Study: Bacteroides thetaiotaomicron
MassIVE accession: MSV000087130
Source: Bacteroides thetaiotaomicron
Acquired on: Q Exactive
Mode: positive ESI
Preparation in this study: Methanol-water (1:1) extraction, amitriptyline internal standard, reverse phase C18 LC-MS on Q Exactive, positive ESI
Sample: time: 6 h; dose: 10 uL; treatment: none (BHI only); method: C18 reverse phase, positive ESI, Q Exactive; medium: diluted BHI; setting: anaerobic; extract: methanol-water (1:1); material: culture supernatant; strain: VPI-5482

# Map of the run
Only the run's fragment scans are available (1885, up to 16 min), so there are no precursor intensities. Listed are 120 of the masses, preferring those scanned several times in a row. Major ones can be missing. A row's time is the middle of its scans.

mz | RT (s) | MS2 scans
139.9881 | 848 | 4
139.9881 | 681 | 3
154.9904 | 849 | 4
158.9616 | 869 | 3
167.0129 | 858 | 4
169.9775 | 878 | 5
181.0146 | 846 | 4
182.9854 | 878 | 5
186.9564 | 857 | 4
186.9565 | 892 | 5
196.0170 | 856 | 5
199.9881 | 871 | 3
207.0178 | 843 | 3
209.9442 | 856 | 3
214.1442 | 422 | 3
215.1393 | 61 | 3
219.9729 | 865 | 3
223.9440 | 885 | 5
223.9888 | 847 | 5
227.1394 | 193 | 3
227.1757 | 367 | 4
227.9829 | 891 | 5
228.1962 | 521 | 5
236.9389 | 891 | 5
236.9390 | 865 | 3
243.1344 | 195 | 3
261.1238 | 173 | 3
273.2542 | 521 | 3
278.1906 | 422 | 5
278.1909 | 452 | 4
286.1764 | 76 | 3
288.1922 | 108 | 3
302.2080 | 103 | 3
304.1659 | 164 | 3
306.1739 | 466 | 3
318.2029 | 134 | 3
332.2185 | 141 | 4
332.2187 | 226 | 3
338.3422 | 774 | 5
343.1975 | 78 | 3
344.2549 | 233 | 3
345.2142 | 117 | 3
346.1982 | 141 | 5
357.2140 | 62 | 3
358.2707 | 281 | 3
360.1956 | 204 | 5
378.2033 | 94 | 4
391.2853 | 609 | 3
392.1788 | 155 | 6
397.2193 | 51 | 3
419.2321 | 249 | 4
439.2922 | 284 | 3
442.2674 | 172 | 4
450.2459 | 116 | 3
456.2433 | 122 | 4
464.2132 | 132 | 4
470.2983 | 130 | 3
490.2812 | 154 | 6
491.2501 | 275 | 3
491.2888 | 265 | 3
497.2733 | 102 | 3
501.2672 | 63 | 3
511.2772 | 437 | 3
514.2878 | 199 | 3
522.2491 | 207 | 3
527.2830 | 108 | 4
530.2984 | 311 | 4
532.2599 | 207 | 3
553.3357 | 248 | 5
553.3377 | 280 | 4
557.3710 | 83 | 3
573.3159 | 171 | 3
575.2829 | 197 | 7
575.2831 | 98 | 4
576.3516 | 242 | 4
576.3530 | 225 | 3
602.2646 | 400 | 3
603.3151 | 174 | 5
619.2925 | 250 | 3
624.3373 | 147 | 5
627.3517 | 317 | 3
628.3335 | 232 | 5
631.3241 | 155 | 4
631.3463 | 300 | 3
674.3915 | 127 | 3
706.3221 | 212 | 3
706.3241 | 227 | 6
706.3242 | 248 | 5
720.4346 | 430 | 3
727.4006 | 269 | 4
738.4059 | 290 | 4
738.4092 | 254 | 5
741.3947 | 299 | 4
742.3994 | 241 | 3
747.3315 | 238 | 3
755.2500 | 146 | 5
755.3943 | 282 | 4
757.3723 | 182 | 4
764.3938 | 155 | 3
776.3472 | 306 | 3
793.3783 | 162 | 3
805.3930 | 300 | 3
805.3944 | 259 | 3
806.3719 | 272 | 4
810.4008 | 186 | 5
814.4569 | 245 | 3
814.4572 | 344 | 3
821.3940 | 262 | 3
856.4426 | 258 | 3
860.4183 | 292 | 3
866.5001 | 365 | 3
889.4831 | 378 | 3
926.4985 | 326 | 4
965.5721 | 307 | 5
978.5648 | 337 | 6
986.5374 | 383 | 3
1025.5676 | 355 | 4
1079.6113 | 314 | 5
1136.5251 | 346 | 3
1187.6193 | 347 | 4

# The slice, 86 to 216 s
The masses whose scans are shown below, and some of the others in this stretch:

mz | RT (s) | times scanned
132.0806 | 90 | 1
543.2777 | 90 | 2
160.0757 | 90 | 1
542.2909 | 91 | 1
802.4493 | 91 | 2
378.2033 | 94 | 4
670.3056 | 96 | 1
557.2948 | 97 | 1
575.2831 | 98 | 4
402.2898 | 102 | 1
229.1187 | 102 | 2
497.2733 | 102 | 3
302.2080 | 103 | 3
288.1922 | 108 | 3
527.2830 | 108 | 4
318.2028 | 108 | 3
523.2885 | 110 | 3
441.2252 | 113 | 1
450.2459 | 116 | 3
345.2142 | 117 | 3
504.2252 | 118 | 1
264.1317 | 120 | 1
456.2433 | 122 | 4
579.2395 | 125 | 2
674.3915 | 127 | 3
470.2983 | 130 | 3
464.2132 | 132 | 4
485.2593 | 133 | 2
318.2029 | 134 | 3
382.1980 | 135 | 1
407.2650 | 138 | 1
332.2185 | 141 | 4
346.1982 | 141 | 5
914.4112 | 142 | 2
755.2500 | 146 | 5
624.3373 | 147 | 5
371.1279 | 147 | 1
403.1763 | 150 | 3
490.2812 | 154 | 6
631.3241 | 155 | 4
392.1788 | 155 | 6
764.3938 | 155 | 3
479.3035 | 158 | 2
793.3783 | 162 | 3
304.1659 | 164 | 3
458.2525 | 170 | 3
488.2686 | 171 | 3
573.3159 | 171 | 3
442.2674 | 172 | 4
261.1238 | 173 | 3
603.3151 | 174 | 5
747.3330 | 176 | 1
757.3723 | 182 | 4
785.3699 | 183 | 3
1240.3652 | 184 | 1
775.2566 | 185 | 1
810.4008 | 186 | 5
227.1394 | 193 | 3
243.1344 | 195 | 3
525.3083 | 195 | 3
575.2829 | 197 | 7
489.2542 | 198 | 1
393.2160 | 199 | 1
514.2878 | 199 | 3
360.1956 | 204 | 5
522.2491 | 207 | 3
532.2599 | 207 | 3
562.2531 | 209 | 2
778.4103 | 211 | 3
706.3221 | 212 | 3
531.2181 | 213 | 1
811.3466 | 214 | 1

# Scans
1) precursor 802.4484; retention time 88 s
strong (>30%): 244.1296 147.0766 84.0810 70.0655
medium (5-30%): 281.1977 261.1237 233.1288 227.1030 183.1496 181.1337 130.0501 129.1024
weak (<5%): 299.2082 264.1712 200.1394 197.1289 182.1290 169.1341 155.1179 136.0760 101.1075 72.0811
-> Likely CC(NC(=O)C(N)CCCCN)C(=O)NC(C(=O)N1CCCC1C(=O)NC(Cc1ccc(O)cc1)C(=O)N1CCCC1C(=O)NC(CCC(N)=O)C(=O)O)C(C)C or a close isomer (C38H59N9O10, [M+H]+). (p = 0.71). Likely class: Carboxylic acids and derivatives.
Annotated peaks:
- m/z 70.0655 C4H8N+
- m/z 84.0810 C5H10N+
- m/z 129.1024 C6H13N2O+
- m/z 130.0501 C5H8NO3+
- m/z 136.0760 C8H10NO+
- m/z 147.0766 C5H11N2O3+
- m/z 181.1337 C10H17N2O+
- m/z 182.1290 C9H16N3O+
- m/z 183.1496 C10H19N2O+
- m/z 227.1030 C10H15N2O4+
- m/z 233.1288 C13H17N2O2+
- m/z 244.1296 C10H18N3O4+
- m/z 261.1237 C14H17N2O3+
- m/z 281.1977 C14H25N4O2+

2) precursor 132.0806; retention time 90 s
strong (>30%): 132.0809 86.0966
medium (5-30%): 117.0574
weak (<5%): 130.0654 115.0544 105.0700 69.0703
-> Composition C9H10N+; not identified further.

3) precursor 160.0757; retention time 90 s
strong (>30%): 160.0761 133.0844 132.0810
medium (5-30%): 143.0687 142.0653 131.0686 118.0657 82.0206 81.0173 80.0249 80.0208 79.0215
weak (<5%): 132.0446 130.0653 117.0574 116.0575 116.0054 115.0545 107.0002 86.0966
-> Composition C10H10NO+; not identified further.

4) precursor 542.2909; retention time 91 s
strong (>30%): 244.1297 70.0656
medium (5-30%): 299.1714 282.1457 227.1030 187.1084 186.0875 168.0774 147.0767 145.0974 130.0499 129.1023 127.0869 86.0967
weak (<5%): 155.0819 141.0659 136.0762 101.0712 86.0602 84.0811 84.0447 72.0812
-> Small ions: 147.0767 C5H11N2O3+, 145.0974 C6H13N2O2+, 130.0499 C5H8NO3+, 129.1023 C6H13N2O+, 127.0869 C6H11N2O+, 86.0967 C5H12N+, 70.0656 C4H8N+. Candidate ion formulas, none certain: C26H44N3O7S+ 0.38.

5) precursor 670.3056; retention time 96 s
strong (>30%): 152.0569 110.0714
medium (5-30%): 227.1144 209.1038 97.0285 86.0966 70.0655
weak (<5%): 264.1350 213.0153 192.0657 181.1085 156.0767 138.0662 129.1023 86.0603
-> Small ions: 110.0714 C5H8N3+, 97.0285 C5H5O2+, 86.0966 C5H12N+, 70.0655 C4H8N+.

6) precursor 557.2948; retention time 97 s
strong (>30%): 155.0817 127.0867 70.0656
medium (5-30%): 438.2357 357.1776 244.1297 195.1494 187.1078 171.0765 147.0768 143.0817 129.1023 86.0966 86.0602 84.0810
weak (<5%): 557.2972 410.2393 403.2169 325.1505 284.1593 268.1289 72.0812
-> Ion formula probably C24H41N6O9+. (p = 0.68).
Annotated peaks:
- m/z 70.0656 C4H8N+
- m/z 84.0810 C5H10N+
- m/z 86.0602 C4H8NO+
- m/z 86.0966 C5H12N+
- m/z 127.0867 C6H11N2O+
- m/z 129.1023 C6H13N2O+
- m/z 143.0817 C6H11N2O2+
- m/z 147.0768 C5H11N2O3+
- m/z 155.0817 C7H11N2O2+
- m/z 171.0765 C7H11N2O3+
- m/z 187.1078 C8H15N2O3+
- m/z 195.1494 C11H19N2O+
- m/z 244.1297 C10H18N3O4+
- m/z 268.1289 C12H18N3O4+
- m/z 357.1776 C15H25N4O6+
- m/z 438.2357 C20H32N5O6+ (C4H9NO3 lost)
- m/z 557.2972 precursor

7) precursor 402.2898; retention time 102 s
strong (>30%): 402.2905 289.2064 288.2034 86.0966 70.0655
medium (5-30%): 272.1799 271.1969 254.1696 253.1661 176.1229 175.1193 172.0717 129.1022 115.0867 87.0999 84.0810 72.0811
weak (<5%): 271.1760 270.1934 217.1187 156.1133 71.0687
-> Small ions: 172.0717 C6H10N3O3+, 156.1133 C7H14N3O+, 129.1022 C6H13N2O+, 115.0867 C5H11N2O+, 86.0966 C5H12N+, 84.0810 C5H10N+, 72.0811 C4H10N+, 70.0655 C4H8N+.

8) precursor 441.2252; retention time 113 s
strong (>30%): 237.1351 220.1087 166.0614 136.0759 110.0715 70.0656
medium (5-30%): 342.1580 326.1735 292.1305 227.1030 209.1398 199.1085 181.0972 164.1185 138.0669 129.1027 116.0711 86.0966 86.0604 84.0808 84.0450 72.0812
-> Small ions: 164.1185 C9H14N3+, 136.0759 C8H10NO+, 129.1027 C6H13N2O+, 116.0711 C5H10NO2+, 110.0715 C5H8N3+, 86.0966 C5H12N+, 86.0604 C4H8NO+, 84.0808 C5H10N+, 84.0450 C4H6NO+, 72.0812 C4H10N+, 70.0656 C4H8N+. Candidate ion formulas, none certain: C22H29N6O4+ 0.35.

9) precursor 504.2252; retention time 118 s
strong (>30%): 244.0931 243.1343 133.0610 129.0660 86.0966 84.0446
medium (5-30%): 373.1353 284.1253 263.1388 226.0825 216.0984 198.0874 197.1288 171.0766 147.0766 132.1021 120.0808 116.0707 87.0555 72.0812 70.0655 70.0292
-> Small ions: 171.0766 C7H11N2O3+, 147.0766 C5H11N2O3+, 132.1021 C6H14NO2+, 129.0660 C5H9N2O2+, 120.0808 C8H10N+, 116.0707 C5H10NO2+, 87.0555 C3H7N2O+, 86.0966 C5H12N+, 84.0446 C4H6NO+, 72.0812 C4H10N+, 70.0655 C4H8N+, 70.0292 C3H4NO+. Candidate ion formulas, none certain: C27H30N5O5+ 0.19.

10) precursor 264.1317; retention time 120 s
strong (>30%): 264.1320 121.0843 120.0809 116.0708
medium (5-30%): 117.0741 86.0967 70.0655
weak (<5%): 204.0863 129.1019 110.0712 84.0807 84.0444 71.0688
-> [M+Na]+ of C11H19N3O3; a weak lead is CC(C)CC1NC(=O)C(CCC(N)=O)NC1=O or something close to it. (p = 0.57). Likely class: Carboxylic acids and derivatives. Another ion of the same compound would help confirm this.
Annotated peaks:
- m/z 70.0655 C4H8N+ (C7H11N2NaO3 lost)
- m/z 84.0444 C4H6NO+ (C7H13N2NaO2 lost)
- m/z 84.0807 C5H10N+ (C6H9N2NaO3 lost)
- m/z 86.0967 C5H12N+ (C6H7N2NaO3 lost)
- m/z 116.0708 C5H10NO2+ (C6H9N2NaO lost)
- m/z 120.0809 C8H10N+ (C3H9N2NaO3 lost)
- m/z 264.1320 precursor

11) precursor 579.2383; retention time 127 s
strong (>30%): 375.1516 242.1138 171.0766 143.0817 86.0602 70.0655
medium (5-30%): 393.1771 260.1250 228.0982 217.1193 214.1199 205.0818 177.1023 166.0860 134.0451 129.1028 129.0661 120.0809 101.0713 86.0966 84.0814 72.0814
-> Small ions: 171.0766 C7H11N2O3+, 143.0817 C6H11N2O2+, 129.1028 C6H13N2O+, 129.0661 C5H9N2O2+, 120.0809 C8H10N+, 101.0713 C4H9N2O+, 86.0966 C5H12N+, 86.0602 C4H8NO+, 84.0814 C5H10N+, 72.0814 C4H10N+, 70.0655 C4H8N+.

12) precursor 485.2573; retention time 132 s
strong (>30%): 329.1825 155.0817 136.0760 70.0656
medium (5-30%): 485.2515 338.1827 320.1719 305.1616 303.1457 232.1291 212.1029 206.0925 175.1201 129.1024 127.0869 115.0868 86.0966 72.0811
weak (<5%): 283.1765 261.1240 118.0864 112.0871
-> Small ions: 155.0817 C7H11N2O2+, 136.0760 C8H10NO+, 129.1024 C6H13N2O+, 127.0869 C6H11N2O+, 115.0868 C5H11N2O+, 86.0966 C5H12N+, 72.0811 C4H10N+, 70.0656 C4H8N+.

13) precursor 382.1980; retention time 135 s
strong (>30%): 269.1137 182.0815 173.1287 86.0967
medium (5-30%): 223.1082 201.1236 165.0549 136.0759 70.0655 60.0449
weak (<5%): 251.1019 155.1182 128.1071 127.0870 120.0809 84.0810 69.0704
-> [M+H]+ of C18H27N3O6; a weak lead is Ile-Ser-Tyr, CCC(C)C(N)C(=O)NC(CO)C(=O)NC(Cc1ccc(O)cc1)C(=O)O or something close to it. (p = 0.54). Likely class: Polypeptides.
Annotated peaks:
- m/z 60.0449 C2H6NO+
- m/z 69.0704 C5H9+
- m/z 70.0655 C4H8N+
- m/z 86.0967 C5H12N+
- m/z 136.0759 C8H10NO+
- m/z 165.0549 C9H9O3+
- m/z 173.1287 C8H17N2O2+
- m/z 182.0815 C9H12NO3+
- m/z 201.1236 C9H17N2O3+ (C9H11NO3 lost)
- m/z 223.1082 C11H15N2O3+ (C7H13NO3 lost)
- m/z 269.1137 C12H17N2O5+ (C6H11NO lost)

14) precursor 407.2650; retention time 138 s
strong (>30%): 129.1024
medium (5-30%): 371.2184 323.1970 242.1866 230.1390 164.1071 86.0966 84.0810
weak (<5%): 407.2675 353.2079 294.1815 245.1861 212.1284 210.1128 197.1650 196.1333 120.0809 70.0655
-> [M+H]+ of C21H34N4O4; a weak lead is Ile-Lys-Phe, CCC(C)C(N)C(=O)NC(CCCCN)C(=O)NC(Cc1ccccc1)C(=O)O or something close to it. (p = 0.59). Likely class: Polypeptides.
Annotated peaks:
- m/z 84.0810 C5H10N+
- m/z 86.0966 C5H12N+
- m/z 129.1024 C6H13N2O+
- m/z 164.1071 C10H14NO+
- m/z 210.1128 C11H16NO3+ (C10H19N3O lost)
- m/z 230.1390 C11H20NO4+ (C10H15N3 lost)
- m/z 242.1866 C12H24N3O2+ (C9H11NO2 lost)
- m/z 294.1815 C15H24N3O3+ (C6H11NO lost)
- m/z 323.1970 C17H27N2O4+ (C4H8N2 lost)
- m/z 407.2675 precursor

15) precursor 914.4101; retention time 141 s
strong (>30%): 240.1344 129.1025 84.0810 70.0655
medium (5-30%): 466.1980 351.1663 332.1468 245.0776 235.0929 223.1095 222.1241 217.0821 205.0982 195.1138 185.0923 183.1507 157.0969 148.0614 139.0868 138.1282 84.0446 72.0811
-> Ion formula probably C38H60N9O17+. (p = 0.79).
Annotated peaks:
- m/z 70.0655 C4H8N+
- m/z 72.0811 C4H10N+
- m/z 84.0446 C4H6NO+
- m/z 84.0810 C5H10N+
- m/z 129.1025 C6H13N2O+
- m/z 138.1282 C9H16N+
- m/z 139.0868 C7H11N2O+
- m/z 157.0969 C7H13N2O2+
- m/z 185.0923 C8H13N2O3+
- m/z 195.1138 C10H15N2O2+
- m/z 205.0982 C11H13N2O2+
- m/z 217.0821 C8H13N2O5+
- m/z 222.1241 C11H16N3O2+
- m/z 235.0929 C8H15N2O6+
- m/z 240.1344 C11H18N3O3+

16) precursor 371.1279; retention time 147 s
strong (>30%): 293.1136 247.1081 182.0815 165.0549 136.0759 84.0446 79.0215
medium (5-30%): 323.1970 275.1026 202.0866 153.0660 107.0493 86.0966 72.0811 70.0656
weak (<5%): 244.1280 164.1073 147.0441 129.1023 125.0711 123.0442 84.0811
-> Ion C16H23N2O6S+, likely [M+H]+ of C16H22N2O6S; structure open. (p = 0.79). Likely class: Carboxylic acids and derivatives.
Annotated peaks:
- m/z 70.0656 C4H8N+
- m/z 72.0811 C4H10N+
- m/z 79.0215 C2H7OS+
- m/z 84.0446 C4H6NO+
- m/z 86.0966 C5H12N+
- m/z 107.0493 C7H7O+
- m/z 136.0759 C8H10NO+
- m/z 153.0660 C7H9N2O2+
- m/z 165.0549 C9H9O3+
- m/z 182.0815 C9H12NO3+ (C7H11NO3S lost)
- m/z 202.0866 C12H12NO2+ (C4H11NO4S lost)
- m/z 247.1081 C13H15N2O3+ (C3H8O3S lost)
- m/z 275.1026 C14H15N2O4+
- m/z 293.1136 C14H17N2O5+ (C2H6OS lost)

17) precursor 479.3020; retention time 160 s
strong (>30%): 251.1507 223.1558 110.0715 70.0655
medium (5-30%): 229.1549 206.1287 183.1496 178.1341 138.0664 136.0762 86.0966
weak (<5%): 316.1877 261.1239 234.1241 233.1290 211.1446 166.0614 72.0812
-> Small ions: 138.0664 C6H8N3O+, 136.0762 C8H10NO+, 110.0715 C5H8N3+, 86.0966 C5H12N+, 70.0655 C4H8N+. Candidate ion formulas, none certain: C28H39N4O3+ 0.21.

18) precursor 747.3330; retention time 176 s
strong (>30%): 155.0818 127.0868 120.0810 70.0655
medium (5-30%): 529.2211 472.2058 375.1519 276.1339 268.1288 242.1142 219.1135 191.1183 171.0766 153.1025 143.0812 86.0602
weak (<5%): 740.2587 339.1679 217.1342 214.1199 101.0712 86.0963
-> Small ions: 171.0766 C7H11N2O3+, 155.0818 C7H11N2O2+, 153.1025 C8H13N2O+, 143.0812 C6H11N2O2+, 127.0868 C6H11N2O+, 120.0810 C8H10N+, 86.0602 C4H8NO+, 70.0655 C4H8N+.

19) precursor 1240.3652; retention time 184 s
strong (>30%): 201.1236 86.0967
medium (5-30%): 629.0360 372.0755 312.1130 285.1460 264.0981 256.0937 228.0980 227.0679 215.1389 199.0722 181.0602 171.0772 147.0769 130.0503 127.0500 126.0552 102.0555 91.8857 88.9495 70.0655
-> Small ions: 171.0772 C7H11N2O3+, 147.0769 C5H11N2O3+, 130.0503 C5H8NO3+, 127.0500 C5H7N2O2+, 126.0552 C6H8NO2+, 102.0555 C4H8NO2+, 86.0967 C5H12N+, 70.0655 C4H8N+.

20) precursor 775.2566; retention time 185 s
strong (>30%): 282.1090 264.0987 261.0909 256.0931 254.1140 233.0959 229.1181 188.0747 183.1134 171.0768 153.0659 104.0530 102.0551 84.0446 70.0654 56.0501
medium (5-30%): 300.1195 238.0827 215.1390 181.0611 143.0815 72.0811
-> Small ions: 171.0768 C7H11N2O3+, 153.0659 C7H9N2O2+, 143.0815 C6H11N2O2+, 102.0551 C4H8NO2+, 84.0446 C4H6NO+, 72.0811 C4H10N+, 70.0654 C4H8N+, 56.0501 C3H6N+.

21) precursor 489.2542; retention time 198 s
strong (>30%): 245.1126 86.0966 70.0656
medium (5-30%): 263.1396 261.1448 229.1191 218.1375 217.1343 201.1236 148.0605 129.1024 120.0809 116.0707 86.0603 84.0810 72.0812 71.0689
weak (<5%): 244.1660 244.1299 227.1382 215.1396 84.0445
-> Small ions: 129.1024 C6H13N2O+, 120.0809 C8H10N+, 116.0707 C5H10NO2+, 86.0966 C5H12N+, 86.0603 C4H8NO+, 84.0810 C5H10N+, 72.0812 C4H10N+, 70.0656 C4H8N+.

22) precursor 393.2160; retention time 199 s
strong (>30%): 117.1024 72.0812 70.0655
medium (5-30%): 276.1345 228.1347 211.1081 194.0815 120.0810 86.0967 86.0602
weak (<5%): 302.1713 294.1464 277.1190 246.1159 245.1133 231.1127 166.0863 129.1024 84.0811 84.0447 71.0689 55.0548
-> Likely Val-Gln-Phe, CC(C)C(N)C(=O)NC(CCC(N)=O)C(=O)NC(Cc1ccccc1)C(=O)O or a close isomer (C19H28N4O5, [M+H]+). (p = 0.74). Likely class: Polypeptides.
Annotated peaks:
- m/z 70.0655 C4H8N+
- m/z 72.0812 C4H10N+
- m/z 84.0811 C5H10N+
- m/z 86.0602 C4H8NO+
- m/z 86.0967 C5H12N+
- m/z 117.1024 C5H13N2O+
- m/z 120.0810 C8H10N+
- m/z 129.1024 C6H13N2O+
- m/z 166.0863 C9H12NO2+
- m/z 194.0815 C10H12NO3+ (C9H17N3O2 lost)
- m/z 211.1081 C10H15N2O3+ (C9H14N2O2 lost)
- m/z 228.1347 C10H18N3O3+ (C9H11NO2 lost)
- m/z 245.1133 C10H17N2O5+ (C9H12N2 lost)
- m/z 276.1345 C14H18N3O3+ (C5H11NO2 lost)
- m/z 277.1190 C14H17N2O4+ (C5H12N2O lost)

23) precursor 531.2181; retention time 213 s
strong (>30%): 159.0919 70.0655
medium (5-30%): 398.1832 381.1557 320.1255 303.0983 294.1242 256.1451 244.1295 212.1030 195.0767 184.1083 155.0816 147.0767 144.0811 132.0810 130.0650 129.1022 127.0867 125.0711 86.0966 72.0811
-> Ion formula probably C24H31N6O8+. This scan alone may not settle the call. (p = 0.61).
Annotated peaks:
- m/z 70.0655 C4H8N+
- m/z 72.0811 C4H10N+
- m/z 86.0966 C5H12N+
- m/z 125.0711 C6H9N2O+
- m/z 127.0867 C6H11N2O+
- m/z 129.1022 C6H13N2O+
- m/z 130.0650 C9H8N+
- m/z 132.0810 C9H10N+
- m/z 144.0811 C10H10N+
- m/z 147.0767 C5H11N2O3+
- m/z 155.0816 C7H11N2O2+
- m/z 159.0919 C10H11N2+
- m/z 184.1083 C8H14N3O2+
- m/z 195.0767 C9H11N2O3+
- m/z 212.1030 C9H14N3O3+
- m/z 244.1295 C10H18N3O4+
- m/z 256.1451 C15H18N3O+
- m/z 294.1242 C17H16N3O2+
- m/z 303.0983 C15H15N2O5+
- m/z 320.1255 C15H18N3O5+
- m/z 398.1832 C20H24N5O4+ (C4H7NO4 lost)
Possible structures for C24H30N6O8 [M+H]+ (probability):
- NC(=O)CC(N)C(=O)N1CCCC1C(=O)NC(Cc1c[nH]c2ccccc12)C(=O)NC(CC(=O)O)C(=O)O (in silico) 0.12
- not listed 0.88

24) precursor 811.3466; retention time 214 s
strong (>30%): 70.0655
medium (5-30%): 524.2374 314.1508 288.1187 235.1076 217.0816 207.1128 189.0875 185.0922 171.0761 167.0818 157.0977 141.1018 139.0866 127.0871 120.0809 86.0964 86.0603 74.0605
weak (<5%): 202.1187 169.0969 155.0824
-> Small ions: 171.0761 C7H11N2O3+, 167.0818 C8H11N2O2+, 157.0977 C7H13N2O2+, 139.0866 C7H11N2O+, 127.0871 C6H11N2O+, 120.0809 C8H10N+, 86.0964 C5H12N+, 86.0603 C4H8NO+, 74.0605 C3H8NO+, 70.0655 C4H8N+.

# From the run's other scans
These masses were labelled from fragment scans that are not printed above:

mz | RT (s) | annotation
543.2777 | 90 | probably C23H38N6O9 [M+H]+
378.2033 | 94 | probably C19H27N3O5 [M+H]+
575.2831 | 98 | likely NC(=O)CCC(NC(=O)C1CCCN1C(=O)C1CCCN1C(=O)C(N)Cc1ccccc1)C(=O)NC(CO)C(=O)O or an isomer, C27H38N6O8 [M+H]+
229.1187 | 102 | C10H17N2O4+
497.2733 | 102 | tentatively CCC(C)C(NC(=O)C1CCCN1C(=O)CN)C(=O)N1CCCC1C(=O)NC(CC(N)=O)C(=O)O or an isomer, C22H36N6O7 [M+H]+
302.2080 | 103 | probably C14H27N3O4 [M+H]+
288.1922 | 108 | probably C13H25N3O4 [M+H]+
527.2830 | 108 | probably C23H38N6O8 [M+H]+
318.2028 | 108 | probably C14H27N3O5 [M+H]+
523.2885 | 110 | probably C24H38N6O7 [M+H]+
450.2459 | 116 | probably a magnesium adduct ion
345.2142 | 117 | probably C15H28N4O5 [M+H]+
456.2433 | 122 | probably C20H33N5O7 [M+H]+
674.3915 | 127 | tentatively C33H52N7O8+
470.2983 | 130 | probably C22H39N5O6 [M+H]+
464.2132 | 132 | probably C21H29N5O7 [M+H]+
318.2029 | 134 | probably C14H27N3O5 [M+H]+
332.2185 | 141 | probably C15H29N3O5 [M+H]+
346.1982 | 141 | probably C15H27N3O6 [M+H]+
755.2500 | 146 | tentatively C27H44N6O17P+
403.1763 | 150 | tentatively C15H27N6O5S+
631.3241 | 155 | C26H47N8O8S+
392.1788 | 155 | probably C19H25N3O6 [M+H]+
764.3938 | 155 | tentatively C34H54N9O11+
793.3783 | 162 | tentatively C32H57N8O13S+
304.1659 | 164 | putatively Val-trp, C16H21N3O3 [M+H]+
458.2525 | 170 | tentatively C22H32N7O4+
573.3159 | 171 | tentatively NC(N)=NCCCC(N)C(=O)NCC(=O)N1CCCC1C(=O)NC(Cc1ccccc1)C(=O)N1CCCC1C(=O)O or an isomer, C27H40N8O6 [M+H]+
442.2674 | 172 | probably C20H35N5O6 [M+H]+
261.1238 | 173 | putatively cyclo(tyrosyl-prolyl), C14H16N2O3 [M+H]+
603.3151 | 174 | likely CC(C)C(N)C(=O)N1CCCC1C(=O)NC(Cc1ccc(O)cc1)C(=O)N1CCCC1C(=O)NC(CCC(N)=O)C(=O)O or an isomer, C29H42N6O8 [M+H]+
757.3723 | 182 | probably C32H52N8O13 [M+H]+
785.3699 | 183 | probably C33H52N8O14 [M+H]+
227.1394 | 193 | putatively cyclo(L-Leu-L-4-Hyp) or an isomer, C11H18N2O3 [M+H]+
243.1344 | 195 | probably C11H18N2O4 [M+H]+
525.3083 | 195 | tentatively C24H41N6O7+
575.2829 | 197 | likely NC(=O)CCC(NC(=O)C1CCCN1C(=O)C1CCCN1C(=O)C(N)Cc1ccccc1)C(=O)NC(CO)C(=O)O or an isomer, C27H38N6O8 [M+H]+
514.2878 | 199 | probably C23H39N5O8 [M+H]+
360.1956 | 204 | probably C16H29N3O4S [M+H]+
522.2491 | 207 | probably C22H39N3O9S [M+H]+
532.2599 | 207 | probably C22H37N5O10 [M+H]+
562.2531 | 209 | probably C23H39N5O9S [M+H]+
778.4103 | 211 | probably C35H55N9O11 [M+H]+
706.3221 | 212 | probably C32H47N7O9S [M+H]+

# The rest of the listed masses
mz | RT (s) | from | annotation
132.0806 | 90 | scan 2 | probably C9H10N+
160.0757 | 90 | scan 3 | probably C10H10NO+
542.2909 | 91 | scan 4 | not assigned
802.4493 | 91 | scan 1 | likely CC(NC(=O)C(N)CCCCN)C(=O)NC(C(=O)N1CCCC1C(=O)NC(Cc1ccc(O)cc1)C(=O)N1CCCC1C(=O)NC(CCC(N)=O)C(=O)O)C(C)C or an isomer, C38H59N9O10 [M+H]+
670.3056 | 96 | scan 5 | not assigned
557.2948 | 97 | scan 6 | tentatively C24H41N6O9+
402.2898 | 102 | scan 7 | not assigned
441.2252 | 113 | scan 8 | not assigned
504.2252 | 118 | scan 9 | not assigned
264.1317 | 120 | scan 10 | tentatively CC(C)CC1NC(=O)C(CCC(N)=O)NC1=O or an isomer, C11H19N3O3 [M+Na]+
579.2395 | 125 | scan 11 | not assigned
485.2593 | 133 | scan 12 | not assigned
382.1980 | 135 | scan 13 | tentatively Ile-Ser-Tyr or an isomer, C18H27N3O6 [M+H]+
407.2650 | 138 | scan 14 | tentatively Ile-Lys-Phe or an isomer, C21H34N4O4 [M+H]+
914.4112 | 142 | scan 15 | tentatively C38H60N9O17+
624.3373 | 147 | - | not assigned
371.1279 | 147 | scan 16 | probably C16H22N2O6S [M+H]+
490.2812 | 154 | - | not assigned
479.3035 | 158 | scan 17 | not assigned
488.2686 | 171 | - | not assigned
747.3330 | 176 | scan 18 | not assigned
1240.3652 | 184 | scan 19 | not assigned
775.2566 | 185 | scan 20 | not assigned
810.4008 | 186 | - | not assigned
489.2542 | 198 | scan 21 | not assigned
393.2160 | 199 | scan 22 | likely Val-Gln-Phe or an isomer, C19H28N4O5 [M+H]+
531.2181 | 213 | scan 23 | tentatively C24H31N6O8+
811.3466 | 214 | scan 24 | not assigned